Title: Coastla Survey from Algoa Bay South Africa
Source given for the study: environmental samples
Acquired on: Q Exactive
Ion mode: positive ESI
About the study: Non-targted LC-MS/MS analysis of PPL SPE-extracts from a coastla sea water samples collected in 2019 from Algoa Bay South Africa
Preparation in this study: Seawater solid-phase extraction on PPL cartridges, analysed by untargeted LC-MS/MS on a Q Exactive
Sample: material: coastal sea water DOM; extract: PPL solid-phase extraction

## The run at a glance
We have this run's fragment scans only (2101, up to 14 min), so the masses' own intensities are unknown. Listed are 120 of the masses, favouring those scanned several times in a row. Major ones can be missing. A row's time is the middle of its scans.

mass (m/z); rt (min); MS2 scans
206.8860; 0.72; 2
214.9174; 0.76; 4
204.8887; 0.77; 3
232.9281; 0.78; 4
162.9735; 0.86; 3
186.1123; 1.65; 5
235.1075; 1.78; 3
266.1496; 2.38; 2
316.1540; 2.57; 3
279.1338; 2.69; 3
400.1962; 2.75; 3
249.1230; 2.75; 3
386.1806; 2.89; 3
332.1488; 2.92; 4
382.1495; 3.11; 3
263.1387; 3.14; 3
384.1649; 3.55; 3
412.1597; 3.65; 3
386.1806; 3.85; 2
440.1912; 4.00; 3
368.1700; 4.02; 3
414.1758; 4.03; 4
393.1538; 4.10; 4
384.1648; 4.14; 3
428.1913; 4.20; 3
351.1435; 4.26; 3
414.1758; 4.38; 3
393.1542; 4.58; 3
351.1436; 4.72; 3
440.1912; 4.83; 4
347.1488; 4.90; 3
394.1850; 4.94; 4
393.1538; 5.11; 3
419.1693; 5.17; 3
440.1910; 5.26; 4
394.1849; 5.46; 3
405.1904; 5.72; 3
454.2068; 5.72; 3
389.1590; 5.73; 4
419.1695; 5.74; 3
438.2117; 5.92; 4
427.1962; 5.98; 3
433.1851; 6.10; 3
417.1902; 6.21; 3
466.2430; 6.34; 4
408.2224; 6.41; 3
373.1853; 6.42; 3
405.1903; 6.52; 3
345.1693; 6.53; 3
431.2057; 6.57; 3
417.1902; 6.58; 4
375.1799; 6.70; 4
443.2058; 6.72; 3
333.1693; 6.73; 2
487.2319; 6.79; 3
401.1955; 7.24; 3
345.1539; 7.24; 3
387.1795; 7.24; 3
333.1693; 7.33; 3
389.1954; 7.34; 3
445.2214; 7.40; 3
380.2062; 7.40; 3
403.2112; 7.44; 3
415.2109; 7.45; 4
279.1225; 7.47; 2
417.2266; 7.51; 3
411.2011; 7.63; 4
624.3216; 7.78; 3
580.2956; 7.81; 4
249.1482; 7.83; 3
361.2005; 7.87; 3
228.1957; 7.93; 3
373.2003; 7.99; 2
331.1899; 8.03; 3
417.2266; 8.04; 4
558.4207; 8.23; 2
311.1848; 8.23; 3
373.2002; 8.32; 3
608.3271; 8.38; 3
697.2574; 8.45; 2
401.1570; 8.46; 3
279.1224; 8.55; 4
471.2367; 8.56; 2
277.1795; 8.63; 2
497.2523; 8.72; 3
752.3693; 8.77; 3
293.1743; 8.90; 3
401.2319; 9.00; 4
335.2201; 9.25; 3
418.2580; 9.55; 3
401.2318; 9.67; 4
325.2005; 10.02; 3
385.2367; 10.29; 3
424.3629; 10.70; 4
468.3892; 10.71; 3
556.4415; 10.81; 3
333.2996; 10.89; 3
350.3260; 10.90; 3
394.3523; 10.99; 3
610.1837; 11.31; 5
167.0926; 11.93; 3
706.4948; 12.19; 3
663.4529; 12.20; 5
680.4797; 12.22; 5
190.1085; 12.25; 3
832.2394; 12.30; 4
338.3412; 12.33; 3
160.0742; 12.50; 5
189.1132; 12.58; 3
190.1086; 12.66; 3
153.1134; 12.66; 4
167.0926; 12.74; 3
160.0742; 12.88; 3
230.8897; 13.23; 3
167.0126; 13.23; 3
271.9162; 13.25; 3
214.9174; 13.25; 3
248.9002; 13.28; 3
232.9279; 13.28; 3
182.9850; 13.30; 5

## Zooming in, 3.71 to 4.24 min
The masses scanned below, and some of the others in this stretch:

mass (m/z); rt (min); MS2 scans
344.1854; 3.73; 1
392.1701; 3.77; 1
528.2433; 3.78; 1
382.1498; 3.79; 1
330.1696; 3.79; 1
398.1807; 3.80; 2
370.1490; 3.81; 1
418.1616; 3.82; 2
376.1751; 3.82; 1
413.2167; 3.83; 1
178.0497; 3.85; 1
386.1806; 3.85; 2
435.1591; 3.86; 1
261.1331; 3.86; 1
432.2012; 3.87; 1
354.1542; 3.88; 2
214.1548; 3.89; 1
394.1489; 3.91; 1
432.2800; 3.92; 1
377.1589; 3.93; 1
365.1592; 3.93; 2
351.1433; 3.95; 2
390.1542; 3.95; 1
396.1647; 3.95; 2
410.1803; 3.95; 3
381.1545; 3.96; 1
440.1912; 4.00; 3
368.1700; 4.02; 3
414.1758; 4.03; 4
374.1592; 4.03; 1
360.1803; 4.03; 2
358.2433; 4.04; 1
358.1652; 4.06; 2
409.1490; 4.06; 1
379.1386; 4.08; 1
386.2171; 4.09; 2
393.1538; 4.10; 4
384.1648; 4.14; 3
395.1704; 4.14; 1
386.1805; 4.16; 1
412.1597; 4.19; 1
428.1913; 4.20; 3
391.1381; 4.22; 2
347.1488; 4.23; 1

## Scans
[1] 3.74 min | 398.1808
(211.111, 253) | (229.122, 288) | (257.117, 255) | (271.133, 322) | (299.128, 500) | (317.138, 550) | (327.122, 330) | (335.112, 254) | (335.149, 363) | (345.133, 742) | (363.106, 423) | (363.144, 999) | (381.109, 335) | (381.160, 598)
Likely formula C19H24O8 ([M+NH4]+, ion C19H28NO8+). Estimated probability 0.95.
Peak formulas, by exact mass:
- m/z 363.144 C19H23O7+ (loss of H2O + NH3)
- m/z 345.133 C19H21O6+ (loss of 2 H2O + NH3)
- m/z 335.149 C18H23O6+ (loss of CH5NO2)
- m/z 327.122 C19H19O5+
- m/z 317.138 C18H21O5+
- m/z 299.128 C18H19O4+
- m/z 271.133 C17H19O3+
- m/z 257.117 C16H17O3+
- m/z 229.122 C15H17O2+
- m/z 211.111 C15H15O+

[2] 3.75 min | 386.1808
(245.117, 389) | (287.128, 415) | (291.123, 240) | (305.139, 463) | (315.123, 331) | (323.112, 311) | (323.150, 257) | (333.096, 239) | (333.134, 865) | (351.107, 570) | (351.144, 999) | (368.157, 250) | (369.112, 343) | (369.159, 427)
Likely formula C18H24O8 ([M+NH4]+, ion C18H28NO8+). Estimated probability 0.95.
Peak formulas, by exact mass:
- m/z 351.144 C18H23O7+ (loss of H2O + NH3)
- m/z 333.134 C18H21O6+ (loss of 2 H2O + NH3)
- m/z 323.150 C17H23O6+ (loss of CH5NO2)
- m/z 323.112 C16H19O7+
- m/z 315.123 C18H19O5+
- m/z 305.139 C17H21O5+
- m/z 291.123 C16H19O5+
- m/z 287.128 C17H19O4+
- m/z 245.117 C15H17O3+

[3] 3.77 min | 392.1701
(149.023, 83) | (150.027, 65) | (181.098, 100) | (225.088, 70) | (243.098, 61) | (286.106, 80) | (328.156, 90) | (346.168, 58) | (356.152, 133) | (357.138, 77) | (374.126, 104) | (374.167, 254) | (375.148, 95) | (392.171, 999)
Ion formula probably C20H26NO7+.

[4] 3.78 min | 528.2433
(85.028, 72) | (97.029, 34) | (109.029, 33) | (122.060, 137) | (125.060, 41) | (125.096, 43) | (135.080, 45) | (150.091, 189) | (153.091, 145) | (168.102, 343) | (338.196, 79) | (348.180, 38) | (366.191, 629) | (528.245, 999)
Likely formula C25H37NO11 ([M+H]+, ion C25H38NO11+). Estimated probability 0.96.
Candidates for C25H37NO11 [M+H]+, with the chance of each:
- CC=C1CC(C)C(C)(OC2OC(CO)C(O)C(O)C2O)C(=O)OCC2=CCN(C)CCC(OC1=O)C2=O (in silico): 15%
- other: 85%
Peak formulas, by exact mass:
- m/z 528.245 C25H38NO11+ (precursor)
- m/z 366.191 C19H28NO6+
- m/z 338.196 C18H28NO5+
- m/z 168.102 C9H14NO2+
- m/z 153.091 C9H13O2+
- m/z 150.091 C9H12NO+
- m/z 135.080 C9H11O+
- m/z 125.096 C8H13O+
- m/z 125.060 C7H9O2+
- m/z 122.060 C7H8NO+
- m/z 109.029 C6H5O2+
- m/z 97.029 C5H5O2+
- m/z 85.028 C4H5O2+

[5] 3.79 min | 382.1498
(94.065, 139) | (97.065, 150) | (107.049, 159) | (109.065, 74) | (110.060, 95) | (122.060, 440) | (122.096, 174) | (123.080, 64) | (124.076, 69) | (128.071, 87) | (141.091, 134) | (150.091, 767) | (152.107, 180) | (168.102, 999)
Likely formula C18H23NO8 ([M+H]+, ion C18H24NO8+). Estimated probability 0.77.
Peak formulas, by exact mass:
- m/z 168.102 C9H14NO2+
- m/z 152.107 C9H14NO+
- m/z 150.091 C9H12NO+
- m/z 141.091 C8H13O2+
- m/z 128.071 C6H10NO2+
- m/z 124.076 C7H10NO+
- m/z 123.080 C8H11O+
- m/z 122.096 C8H12N+
- m/z 122.060 C7H8NO+
- m/z 110.060 C6H8NO+
- m/z 109.065 C7H9O+
- m/z 107.049 C7H7O+
- m/z 97.065 C6H9O+
- m/z 94.065 C6H8N+

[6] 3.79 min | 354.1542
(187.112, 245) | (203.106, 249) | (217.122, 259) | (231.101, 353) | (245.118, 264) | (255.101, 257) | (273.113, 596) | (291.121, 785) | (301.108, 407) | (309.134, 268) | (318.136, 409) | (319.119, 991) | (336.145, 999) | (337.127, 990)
Composition C17H24NO7+; not identified further. Estimated probability 1.00.
Peak formulas, by exact mass:
- m/z 336.145 C17H22NO6+ (loss of H2O)
- m/z 319.119 C17H19O6+ (loss of H2O + NH3)
- m/z 309.134 C16H21O6+ (loss of CH3NO)
- m/z 301.108 C17H17O5+ (loss of 2 H2O + NH3)
- m/z 273.113 C16H17O4+
- m/z 255.101 C16H15O3+
- m/z 245.118 C15H17O3+
- m/z 231.101 C14H15O3+
- m/z 217.122 C14H17O2+
- m/z 203.106 C13H15O2+
- m/z 187.112 C13H15O+

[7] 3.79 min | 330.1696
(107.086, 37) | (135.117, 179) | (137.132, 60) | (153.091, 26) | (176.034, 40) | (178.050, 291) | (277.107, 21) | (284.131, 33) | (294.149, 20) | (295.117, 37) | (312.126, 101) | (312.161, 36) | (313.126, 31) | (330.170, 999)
Likely formula C19H23NO4 ([M+H]+, ion C19H24NO4+). Estimated probability 0.82.
Peak formulas, by exact mass:
- m/z 330.170 C19H24NO4+ (precursor)
- m/z 312.161 C19H22NO3+ (loss of H2O)
- m/z 294.149 C19H20NO2+ (loss of 2 H2O)
- m/z 178.050 C9H8NO3+
- m/z 176.034 C9H6NO3+
- m/z 153.091 C9H13O2+
- m/z 137.132 C10H17+
- m/z 135.117 C10H15+
- m/z 107.086 C8H11+

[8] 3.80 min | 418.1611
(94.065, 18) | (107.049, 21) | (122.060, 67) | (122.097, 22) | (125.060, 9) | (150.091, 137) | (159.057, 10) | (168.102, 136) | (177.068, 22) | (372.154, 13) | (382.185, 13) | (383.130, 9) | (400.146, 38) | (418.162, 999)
Likely formula C19H28ClNO7 ([M+H]+, ion C19H29ClNO7+). Estimated probability 0.95.
Peak formulas, by exact mass:
- m/z 418.162 C19H29ClNO7+ (precursor)
- m/z 177.068 C8H14ClO2+
- m/z 168.102 C9H14NO2+
- m/z 159.057 C8H12ClO+
- m/z 150.091 C9H12NO+
- m/z 125.060 C7H9O2+
- m/z 122.097 C8H12N+
- m/z 122.060 C7H8NO+
- m/z 107.049 C7H7O+
- m/z 94.065 C6H8N+

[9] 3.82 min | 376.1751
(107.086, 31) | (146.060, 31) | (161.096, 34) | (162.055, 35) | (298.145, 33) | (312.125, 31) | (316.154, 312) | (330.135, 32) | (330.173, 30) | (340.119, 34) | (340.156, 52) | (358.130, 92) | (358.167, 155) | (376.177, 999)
Composition C20H26NO6+; not identified further. Estimated probability 1.00.
Peak formulas, by exact mass:
- m/z 376.177 C20H26NO6+ (precursor)
- m/z 330.135 C18H20NO5+ (loss of C2H6O)
- m/z 316.154 C18H22NO4+ (loss of C2H4O2)
- m/z 298.145 C18H20NO3+ (loss of C2H6O3)
- m/z 162.055 C9H8NO2+
- m/z 161.096 C11H13O+
- m/z 146.060 C9H8NO+
- m/z 107.086 C8H11+

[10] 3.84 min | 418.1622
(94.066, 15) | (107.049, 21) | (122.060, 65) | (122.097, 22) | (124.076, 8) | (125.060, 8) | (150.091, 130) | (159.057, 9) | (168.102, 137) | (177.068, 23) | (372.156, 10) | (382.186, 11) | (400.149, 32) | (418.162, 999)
Likely formula C19H28ClNO7 ([M+H]+, ion C19H29ClNO7+). Estimated probability 0.95.
Peak formulas, by exact mass:
- m/z 418.162 C19H29ClNO7+ (precursor)
- m/z 382.186 C19H28NO7+ (loss of HCl)
- m/z 177.068 C8H14ClO2+
- m/z 168.102 C9H14NO2+
- m/z 159.057 C8H12ClO+
- m/z 150.091 C9H12NO+
- m/z 125.060 C7H9O2+
- m/z 124.076 C7H10NO+
- m/z 122.097 C8H12N+
- m/z 122.060 C7H8NO+
- m/z 107.049 C7H7O+
- m/z 94.066 C6H8N+

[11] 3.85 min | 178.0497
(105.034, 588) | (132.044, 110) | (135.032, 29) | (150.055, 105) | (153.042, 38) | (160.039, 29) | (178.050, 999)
Composition C9H8NO3+; not identified further. Estimated probability 1.00.
Peak formulas, by exact mass:
- m/z 178.050 C9H8NO3+ (precursor)
- m/z 160.039 C9H6NO2+ (loss of H2O)
- m/z 150.055 C8H8NO2+ (loss of CO)
- m/z 132.044 C8H6NO+ (loss of CH2O2)
- m/z 105.034 C7H5O+ (loss of C2H3NO2)

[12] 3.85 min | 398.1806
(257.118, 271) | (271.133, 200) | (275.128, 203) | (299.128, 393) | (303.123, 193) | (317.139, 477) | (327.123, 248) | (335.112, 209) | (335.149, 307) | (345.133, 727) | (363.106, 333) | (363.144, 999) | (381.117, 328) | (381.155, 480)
Likely formula C19H24O8 ([M+NH4]+, ion C19H28NO8+). Estimated probability 0.97.
Peak formulas, by exact mass:
- m/z 381.155 C19H25O8+ (loss of NH3)
- m/z 363.144 C19H23O7+ (loss of H2O + NH3)
- m/z 345.133 C19H21O6+ (loss of 2 H2O + NH3)
- m/z 335.149 C18H23O6+ (loss of CH5NO2)
- m/z 335.112 C17H19O7+
- m/z 327.123 C19H19O5+
- m/z 317.139 C18H21O5+
- m/z 303.123 C17H19O5+
- m/z 299.128 C18H19O4+
- m/z 275.128 C16H19O4+
- m/z 271.133 C17H19O3+
- m/z 257.118 C16H17O3+

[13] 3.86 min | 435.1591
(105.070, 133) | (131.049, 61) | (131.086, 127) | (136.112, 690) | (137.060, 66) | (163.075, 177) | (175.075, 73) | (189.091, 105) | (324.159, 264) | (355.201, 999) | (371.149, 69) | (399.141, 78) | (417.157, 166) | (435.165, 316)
Small ions: 136.112 C9H14N+, 131.086 C10H11+, 105.070 C8H9+.

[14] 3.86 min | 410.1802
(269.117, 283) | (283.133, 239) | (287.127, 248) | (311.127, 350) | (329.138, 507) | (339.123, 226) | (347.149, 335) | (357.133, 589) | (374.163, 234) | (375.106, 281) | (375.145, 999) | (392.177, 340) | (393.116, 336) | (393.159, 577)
Unassigned.

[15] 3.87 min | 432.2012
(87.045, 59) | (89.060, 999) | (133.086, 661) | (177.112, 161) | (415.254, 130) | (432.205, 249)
Formula only (level 4): ion C23H30NO7+; adduct uncertain.
Peak formulas, by exact mass:
- m/z 432.205 C23H30NO7+ (precursor)
- m/z 177.112 C8H17O4+
- m/z 133.086 C6H13O3+
- m/z 89.060 C4H9O2+
- m/z 87.045 C4H7O2+

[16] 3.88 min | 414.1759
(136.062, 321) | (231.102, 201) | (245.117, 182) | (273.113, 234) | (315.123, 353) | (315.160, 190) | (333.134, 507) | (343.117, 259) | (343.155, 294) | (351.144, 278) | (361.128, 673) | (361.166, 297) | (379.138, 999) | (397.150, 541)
Likely formula C19H24O9 ([M+NH4]+, ion C19H28NO9+). Estimated probability 0.95.
Peak formulas, by exact mass:
- m/z 397.150 C19H25O9+ (loss of NH3)
- m/z 361.128 C19H21O7+ (loss of 2 H2O + NH3)
- m/z 351.144 C18H23O7+ (loss of CH5NO2)
- m/z 343.117 C19H19O6+
- m/z 333.134 C18H21O6+
- m/z 315.123 C18H19O5+
- m/z 273.113 C16H17O4+
- m/z 245.117 C15H17O3+
- m/z 231.102 C14H15O3+

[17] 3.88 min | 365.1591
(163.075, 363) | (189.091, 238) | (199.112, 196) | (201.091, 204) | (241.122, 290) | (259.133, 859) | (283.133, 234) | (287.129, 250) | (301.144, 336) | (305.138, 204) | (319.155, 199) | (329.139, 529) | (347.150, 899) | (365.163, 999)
Likely formula C19H24O7 ([M+H]+, ion C19H25O7+). Estimated probability 0.88.
Peak formulas, by exact mass:
- m/z 365.163 C19H25O7+ (precursor)
- m/z 347.150 C19H23O6+ (loss of H2O)
- m/z 329.139 C19H21O5+ (loss of 2 H2O)
- m/z 319.155 C18H23O5+ (loss of CH2O2)
- m/z 305.138 C17H21O5+ (loss of C2H4O2)
- m/z 301.144 C18H21O4+ (loss of CH2O2 + H2O)
- m/z 287.129 C17H19O4+ (loss of C2H6O3)
- m/z 283.133 C18H19O3+
- m/z 259.133 C16H19O3+
- m/z 241.122 C16H17O2+
- m/z 201.091 C13H13O2+
- m/z 199.112 C14H15O+
- m/z 189.091 C12H13O2+
- m/z 163.075 C10H11O2+

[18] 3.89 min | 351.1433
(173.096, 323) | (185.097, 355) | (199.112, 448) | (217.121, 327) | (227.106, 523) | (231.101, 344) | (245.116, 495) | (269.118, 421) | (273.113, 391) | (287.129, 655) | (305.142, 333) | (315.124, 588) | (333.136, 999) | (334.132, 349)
Mass differences fit CH2O2 + H2O to 287.129.

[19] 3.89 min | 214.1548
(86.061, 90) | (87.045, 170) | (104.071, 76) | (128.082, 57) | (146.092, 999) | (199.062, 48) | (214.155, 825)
Likely formula C10H19N3O2 ([M+H]+, ion C10H20N3O2+). Estimated probability 0.96.
Candidates for C10H19N3O2 [M+H]+, with the chance of each:
- CC(C)=CCNC(N)=NCCCC(=O)O: 21%
- N-(3-carboxypropyl)-N-(3-methyl-2-butenyl) guanidine, CC(C)=CCN(CCCC(=O)O)C(=N)N: 10%
- CC(C)=CCOC(=O)CCCN=C(N)N (in silico): 6%
- other: 63%
Peak formulas, by exact mass:
- m/z 214.155 C10H20N3O2+ (precursor)
- m/z 146.092 C5H12N3O2+ (loss of C5H8)
- m/z 128.082 C5H10N3O+ (loss of C5H10O)
- m/z 104.071 C4H10NO2+
- m/z 87.045 C4H7O2+
- m/z 86.061 C4H8NO+

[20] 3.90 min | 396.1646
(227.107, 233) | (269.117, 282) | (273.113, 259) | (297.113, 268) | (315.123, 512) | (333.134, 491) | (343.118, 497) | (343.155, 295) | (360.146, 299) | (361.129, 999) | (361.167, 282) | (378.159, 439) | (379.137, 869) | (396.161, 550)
Mass differences fit H2O + NH3 to 361.129.

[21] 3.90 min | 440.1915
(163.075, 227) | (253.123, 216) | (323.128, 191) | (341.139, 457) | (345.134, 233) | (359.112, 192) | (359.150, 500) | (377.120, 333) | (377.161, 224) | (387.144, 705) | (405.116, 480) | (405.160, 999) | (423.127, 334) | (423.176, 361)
Likely formula C21H26O9 ([M+NH4]+, ion C21H30NO9+). Estimated probability 0.93.
Peak formulas, by exact mass:
- m/z 387.144 C21H23O7+ (loss of 2 H2O + NH3)
- m/z 377.161 C20H25O7+ (loss of CH5NO2)
- m/z 359.150 C20H23O6+
- m/z 345.134 C19H21O6+
- m/z 341.139 C20H21O5+
- m/z 323.128 C20H19O4+
- m/z 163.075 C10H11O2+

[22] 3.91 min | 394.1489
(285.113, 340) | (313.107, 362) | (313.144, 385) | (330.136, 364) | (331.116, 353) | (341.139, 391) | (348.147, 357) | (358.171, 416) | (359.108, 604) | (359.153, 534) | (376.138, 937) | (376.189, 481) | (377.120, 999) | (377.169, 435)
No annotation.

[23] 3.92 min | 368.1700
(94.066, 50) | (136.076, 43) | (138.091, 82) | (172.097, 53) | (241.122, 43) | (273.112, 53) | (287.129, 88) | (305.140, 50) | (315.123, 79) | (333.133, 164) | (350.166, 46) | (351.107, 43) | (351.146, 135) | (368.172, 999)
Composition C18H26NO7+; not identified further. Estimated probability 1.00.
Peak formulas, by exact mass:
- m/z 368.172 C18H26NO7+ (precursor)
- m/z 333.133 C18H21O6+ (loss of H2O + NH3)
- m/z 315.123 C18H19O5+ (loss of 2 H2O + NH3)
- m/z 287.129 C17H19O4+
- m/z 273.112 C16H17O4+
- m/z 172.097 C8H14NO3+

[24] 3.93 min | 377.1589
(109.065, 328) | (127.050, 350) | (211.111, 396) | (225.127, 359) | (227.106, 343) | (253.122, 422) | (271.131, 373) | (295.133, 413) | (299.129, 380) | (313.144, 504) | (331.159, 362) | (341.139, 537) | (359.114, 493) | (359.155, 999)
Likely formula C20H24O7 ([M+H]+, ion C20H25O7+). Estimated probability 0.74.
Peak formulas, by exact mass:
- m/z 341.139 C20H21O5+ (loss of 2 H2O)
- m/z 313.144 C19H21O4+ (loss of CH2O2 + H2O)
- m/z 299.129 C18H19O4+ (loss of C2H6O3)
- m/z 295.133 C19H19O3+
- m/z 253.122 C17H17O2+
- m/z 227.106 C15H15O2+
- m/z 109.065 C7H9O+

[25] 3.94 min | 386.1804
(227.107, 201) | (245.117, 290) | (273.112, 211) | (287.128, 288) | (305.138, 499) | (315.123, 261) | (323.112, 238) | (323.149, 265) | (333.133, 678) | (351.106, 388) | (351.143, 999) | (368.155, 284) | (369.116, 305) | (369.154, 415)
Likely formula C18H24O8 ([M+NH4]+, ion C18H28NO8+). Estimated probability 0.95.
Peak formulas, by exact mass:
- m/z 369.154 C18H25O8+ (loss of NH3)
- m/z 351.143 C18H23O7+ (loss of H2O + NH3)
- m/z 333.133 C18H21O6+ (loss of 2 H2O + NH3)
- m/z 323.149 C17H23O6+ (loss of CH5NO2)
- m/z 315.123 C18H19O5+
- m/z 305.138 C17H21O5+
- m/z 287.128 C17H19O4+
- m/z 273.112 C16H17O4+
- m/z 245.117 C15H17O3+
- m/z 227.107 C15H15O2+

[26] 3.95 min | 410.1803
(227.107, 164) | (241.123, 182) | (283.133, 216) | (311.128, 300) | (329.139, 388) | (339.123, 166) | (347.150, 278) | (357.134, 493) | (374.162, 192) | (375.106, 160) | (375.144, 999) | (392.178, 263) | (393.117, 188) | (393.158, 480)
Likely formula C20H24O8 ([M+NH4]+, ion C20H28NO8+). Estimated probability 0.91.
Peak formulas, by exact mass:
- m/z 375.144 C20H23O7+ (loss of H2O + NH3)
- m/z 357.134 C20H21O6+ (loss of 2 H2O + NH3)
- m/z 347.150 C19H23O6+ (loss of CH5NO2)
- m/z 339.123 C20H19O5+
- m/z 329.139 C19H21O5+
- m/z 311.128 C19H19O4+
- m/z 283.133 C18H19O3+
- m/z 241.123 C16H17O2+
- m/z 227.107 C15H15O2+

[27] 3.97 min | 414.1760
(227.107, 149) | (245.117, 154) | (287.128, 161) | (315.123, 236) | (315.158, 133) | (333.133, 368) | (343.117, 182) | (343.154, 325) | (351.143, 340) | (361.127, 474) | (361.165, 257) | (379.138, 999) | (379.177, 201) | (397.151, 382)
Likely formula C19H24O9 ([M+NH4]+, ion C19H28NO9+). Estimated probability 0.95.
Peak formulas, by exact mass:
- m/z 397.151 C19H25O9+ (loss of NH3)
- m/z 333.133 C18H21O6+
- m/z 315.123 C18H19O5+
- m/z 287.128 C17H19O4+
- m/z 245.117 C15H17O3+
- m/z 227.107 C15H15O2+

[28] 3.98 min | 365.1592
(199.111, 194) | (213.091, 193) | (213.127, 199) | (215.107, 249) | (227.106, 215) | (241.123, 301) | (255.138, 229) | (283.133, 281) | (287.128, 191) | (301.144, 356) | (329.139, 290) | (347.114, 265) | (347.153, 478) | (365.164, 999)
Likely formula C19H24O7 ([M+H]+, ion C19H25O7+). Estimated probability 0.96.
Peak formulas, by exact mass:
- m/z 365.164 C19H25O7+ (precursor)
- m/z 329.139 C19H21O5+ (loss of 2 H2O)
- m/z 301.144 C18H21O4+ (loss of CH2O2 + H2O)
- m/z 287.128 C17H19O4+ (loss of C2H6O3)
- m/z 283.133 C18H19O3+
- m/z 255.138 C17H19O2+
- m/z 241.123 C16H17O2+
- m/z 227.106 C15H15O2+
- m/z 215.107 C14H15O2+
- m/z 213.127 C15H17O+
- m/z 213.091 C14H13O2+
- m/z 199.111 C14H15O+

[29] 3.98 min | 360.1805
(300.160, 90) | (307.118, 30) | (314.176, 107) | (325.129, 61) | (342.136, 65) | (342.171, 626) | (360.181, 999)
Composition C20H26NO5+; not identified further. Estimated probability 1.00.
Peak formulas, by exact mass:
- m/z 360.181 C20H26NO5+ (precursor)
- m/z 342.171 C20H24NO4+ (loss of H2O)
- m/z 314.176 C19H24NO3+ (loss of CH2O2)
- m/z 300.160 C18H22NO3+ (loss of C2H4O2)

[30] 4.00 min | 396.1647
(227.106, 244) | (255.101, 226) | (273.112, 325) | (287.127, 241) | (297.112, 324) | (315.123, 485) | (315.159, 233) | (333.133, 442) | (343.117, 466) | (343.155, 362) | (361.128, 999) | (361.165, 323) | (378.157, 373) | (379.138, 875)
Composition C19H26NO8+; not identified further. Estimated probability 0.99.
Peak formulas, by exact mass:
- m/z 361.128 C19H21O7+ (loss of H2O + NH3)
- m/z 343.117 C19H19O6+ (loss of 2 H2O + NH3)
- m/z 333.133 C18H21O6+ (loss of CH5NO2)
- m/z 315.123 C18H19O5+
- m/z 297.112 C18H17O4+
- m/z 273.112 C16H17O4+
- m/z 255.101 C16H15O3+
- m/z 227.106 C15H15O2+

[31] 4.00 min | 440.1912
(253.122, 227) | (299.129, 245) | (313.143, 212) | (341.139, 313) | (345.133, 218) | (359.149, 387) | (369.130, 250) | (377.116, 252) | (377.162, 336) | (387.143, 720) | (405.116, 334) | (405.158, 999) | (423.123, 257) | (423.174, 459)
Not annotated.

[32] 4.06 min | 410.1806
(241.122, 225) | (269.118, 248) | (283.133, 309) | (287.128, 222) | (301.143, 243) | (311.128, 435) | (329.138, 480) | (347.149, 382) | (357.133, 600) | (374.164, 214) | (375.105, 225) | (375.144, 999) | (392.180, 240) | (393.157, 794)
Likely formula C20H24O8 ([M+NH4]+, ion C20H28NO8+). Estimated probability 0.94.
Peak formulas, by exact mass:
- m/z 375.144 C20H23O7+ (loss of H2O + NH3)
- m/z 357.133 C20H21O6+ (loss of 2 H2O + NH3)
- m/z 347.149 C19H23O6+ (loss of CH5NO2)
- m/z 329.138 C19H21O5+
- m/z 311.128 C19H19O4+
- m/z 301.143 C18H21O4+
- m/z 287.128 C17H19O4+
- m/z 283.133 C18H19O3+
- m/z 269.118 C17H17O3+
- m/z 241.122 C16H17O2+

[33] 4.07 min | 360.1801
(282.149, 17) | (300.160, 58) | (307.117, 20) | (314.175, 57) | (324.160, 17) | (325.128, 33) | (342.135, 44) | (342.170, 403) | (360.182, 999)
Composition C20H26NO5+; not identified further. Estimated probability 1.00.
Peak formulas, by exact mass:
- m/z 360.182 C20H26NO5+ (precursor)
- m/z 342.170 C20H24NO4+ (loss of H2O)
- m/z 324.160 C20H22NO3+ (loss of 2 H2O)
- m/z 314.175 C19H24NO3+ (loss of CH2O2)
- m/z 300.160 C18H22NO3+ (loss of C2H4O2)
- m/z 282.149 C18H20NO2+ (loss of C2H6O3)

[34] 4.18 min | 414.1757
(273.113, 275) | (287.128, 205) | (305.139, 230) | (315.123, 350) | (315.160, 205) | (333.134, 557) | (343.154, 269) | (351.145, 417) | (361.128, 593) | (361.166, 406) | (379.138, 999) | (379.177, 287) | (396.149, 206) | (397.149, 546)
Likely formula C19H24O9 ([M+NH4]+, ion C19H28NO9+). Estimated probability 0.95.
Peak formulas, by exact mass:
- m/z 379.138 C19H23O8+ (loss of H2O + NH3)
- m/z 361.128 C19H21O7+ (loss of 2 H2O + NH3)
- m/z 351.145 C18H23O7+ (loss of CH5NO2)
- m/z 333.134 C18H21O6+
- m/z 315.123 C18H19O5+
- m/z 305.139 C17H21O5+
- m/z 287.128 C17H19O4+
- m/z 273.113 C16H17O4+

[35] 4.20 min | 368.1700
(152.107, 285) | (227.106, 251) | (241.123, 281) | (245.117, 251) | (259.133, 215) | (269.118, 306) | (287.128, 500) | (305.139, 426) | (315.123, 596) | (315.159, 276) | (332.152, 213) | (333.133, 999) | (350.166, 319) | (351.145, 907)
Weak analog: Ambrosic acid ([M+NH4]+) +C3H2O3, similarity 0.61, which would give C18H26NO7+. Candidate ion formulas, none certain: C18H26NO7+ 0.85. Top candidate: [M+NH4]+ of C18H22O7. Assuming C18H26NO7+: assigned product ions: 351.145 C18H23O7+, 333.133 C18H21O6+, 315.123 C18H19O5+, 305.139 C17H21O5+, 287.128 C17H19O4+, 269.118 C17H17O3+, 259.133 C16H19O3+, 245.117 C15H17O3+, 241.123 C16H17O2+, 152.107 C9H14NO+. Mass differences fit NH3 to 351.145, H2O + NH3 to 333.133.

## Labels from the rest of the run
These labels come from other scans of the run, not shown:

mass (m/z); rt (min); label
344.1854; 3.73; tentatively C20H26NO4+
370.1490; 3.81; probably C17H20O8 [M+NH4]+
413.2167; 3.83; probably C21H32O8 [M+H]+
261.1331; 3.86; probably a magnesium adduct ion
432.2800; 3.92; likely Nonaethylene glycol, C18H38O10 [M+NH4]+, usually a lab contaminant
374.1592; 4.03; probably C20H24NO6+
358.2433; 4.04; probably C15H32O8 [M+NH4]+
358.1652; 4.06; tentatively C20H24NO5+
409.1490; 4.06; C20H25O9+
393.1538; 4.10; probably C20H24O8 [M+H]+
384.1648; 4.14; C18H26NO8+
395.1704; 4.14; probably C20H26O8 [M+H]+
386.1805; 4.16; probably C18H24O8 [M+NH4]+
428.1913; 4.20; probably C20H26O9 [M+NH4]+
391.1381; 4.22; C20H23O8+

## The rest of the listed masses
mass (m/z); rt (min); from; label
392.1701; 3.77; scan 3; tentatively C20H26NO7+
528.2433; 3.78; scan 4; probably C25H37NO11 [M+H]+
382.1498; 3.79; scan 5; probably C18H23NO8 [M+H]+
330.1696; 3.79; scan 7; probably C19H23NO4 [M+H]+
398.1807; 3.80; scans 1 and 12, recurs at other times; probably C19H24O8 [M+NH4]+ (perhaps background, or a peak's tail)
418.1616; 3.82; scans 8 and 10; probably C19H28ClNO7 [M+H]+
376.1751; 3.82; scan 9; C20H26NO6+
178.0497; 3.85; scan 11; C9H8NO3+
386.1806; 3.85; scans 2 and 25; probably C18H24O8 [M+NH4]+
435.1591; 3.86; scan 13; not assigned
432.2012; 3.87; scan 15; C23H30NO7+
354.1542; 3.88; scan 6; C17H24NO7+
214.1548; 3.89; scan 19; probably C10H19N3O2 [M+H]+
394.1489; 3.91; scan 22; not assigned
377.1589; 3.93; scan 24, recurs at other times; probably C20H24O7 [M+H]+ (perhaps background, or a peak's tail)
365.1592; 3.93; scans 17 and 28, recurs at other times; probably C19H24O7 [M+H]+ (perhaps background, or a peak's tail)
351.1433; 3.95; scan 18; not assigned
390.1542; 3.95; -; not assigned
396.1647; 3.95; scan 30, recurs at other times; C19H26NO8+ (perhaps background, or a peak's tail)
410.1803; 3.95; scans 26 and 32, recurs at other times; probably C20H24O8 [M+NH4]+ (perhaps background, or a peak's tail)
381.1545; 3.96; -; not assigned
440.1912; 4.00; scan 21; probably C21H26O9 [M+NH4]+
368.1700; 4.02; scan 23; C18H26NO7+
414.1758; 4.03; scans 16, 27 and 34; probably C19H24O9 [M+NH4]+
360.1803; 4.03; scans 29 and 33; C20H26NO5+
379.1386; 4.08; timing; probably [M+H-H2O]+ of the molecule that gives 414.1758 (C19H24O9)
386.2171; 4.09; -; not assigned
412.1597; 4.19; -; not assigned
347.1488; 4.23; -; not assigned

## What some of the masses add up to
- At 4.03 min, 2 masses probably come from one molecule, C19H24O9: 414.1758 [M+NH4]+ and 379.1386 [M+H-H2O]+.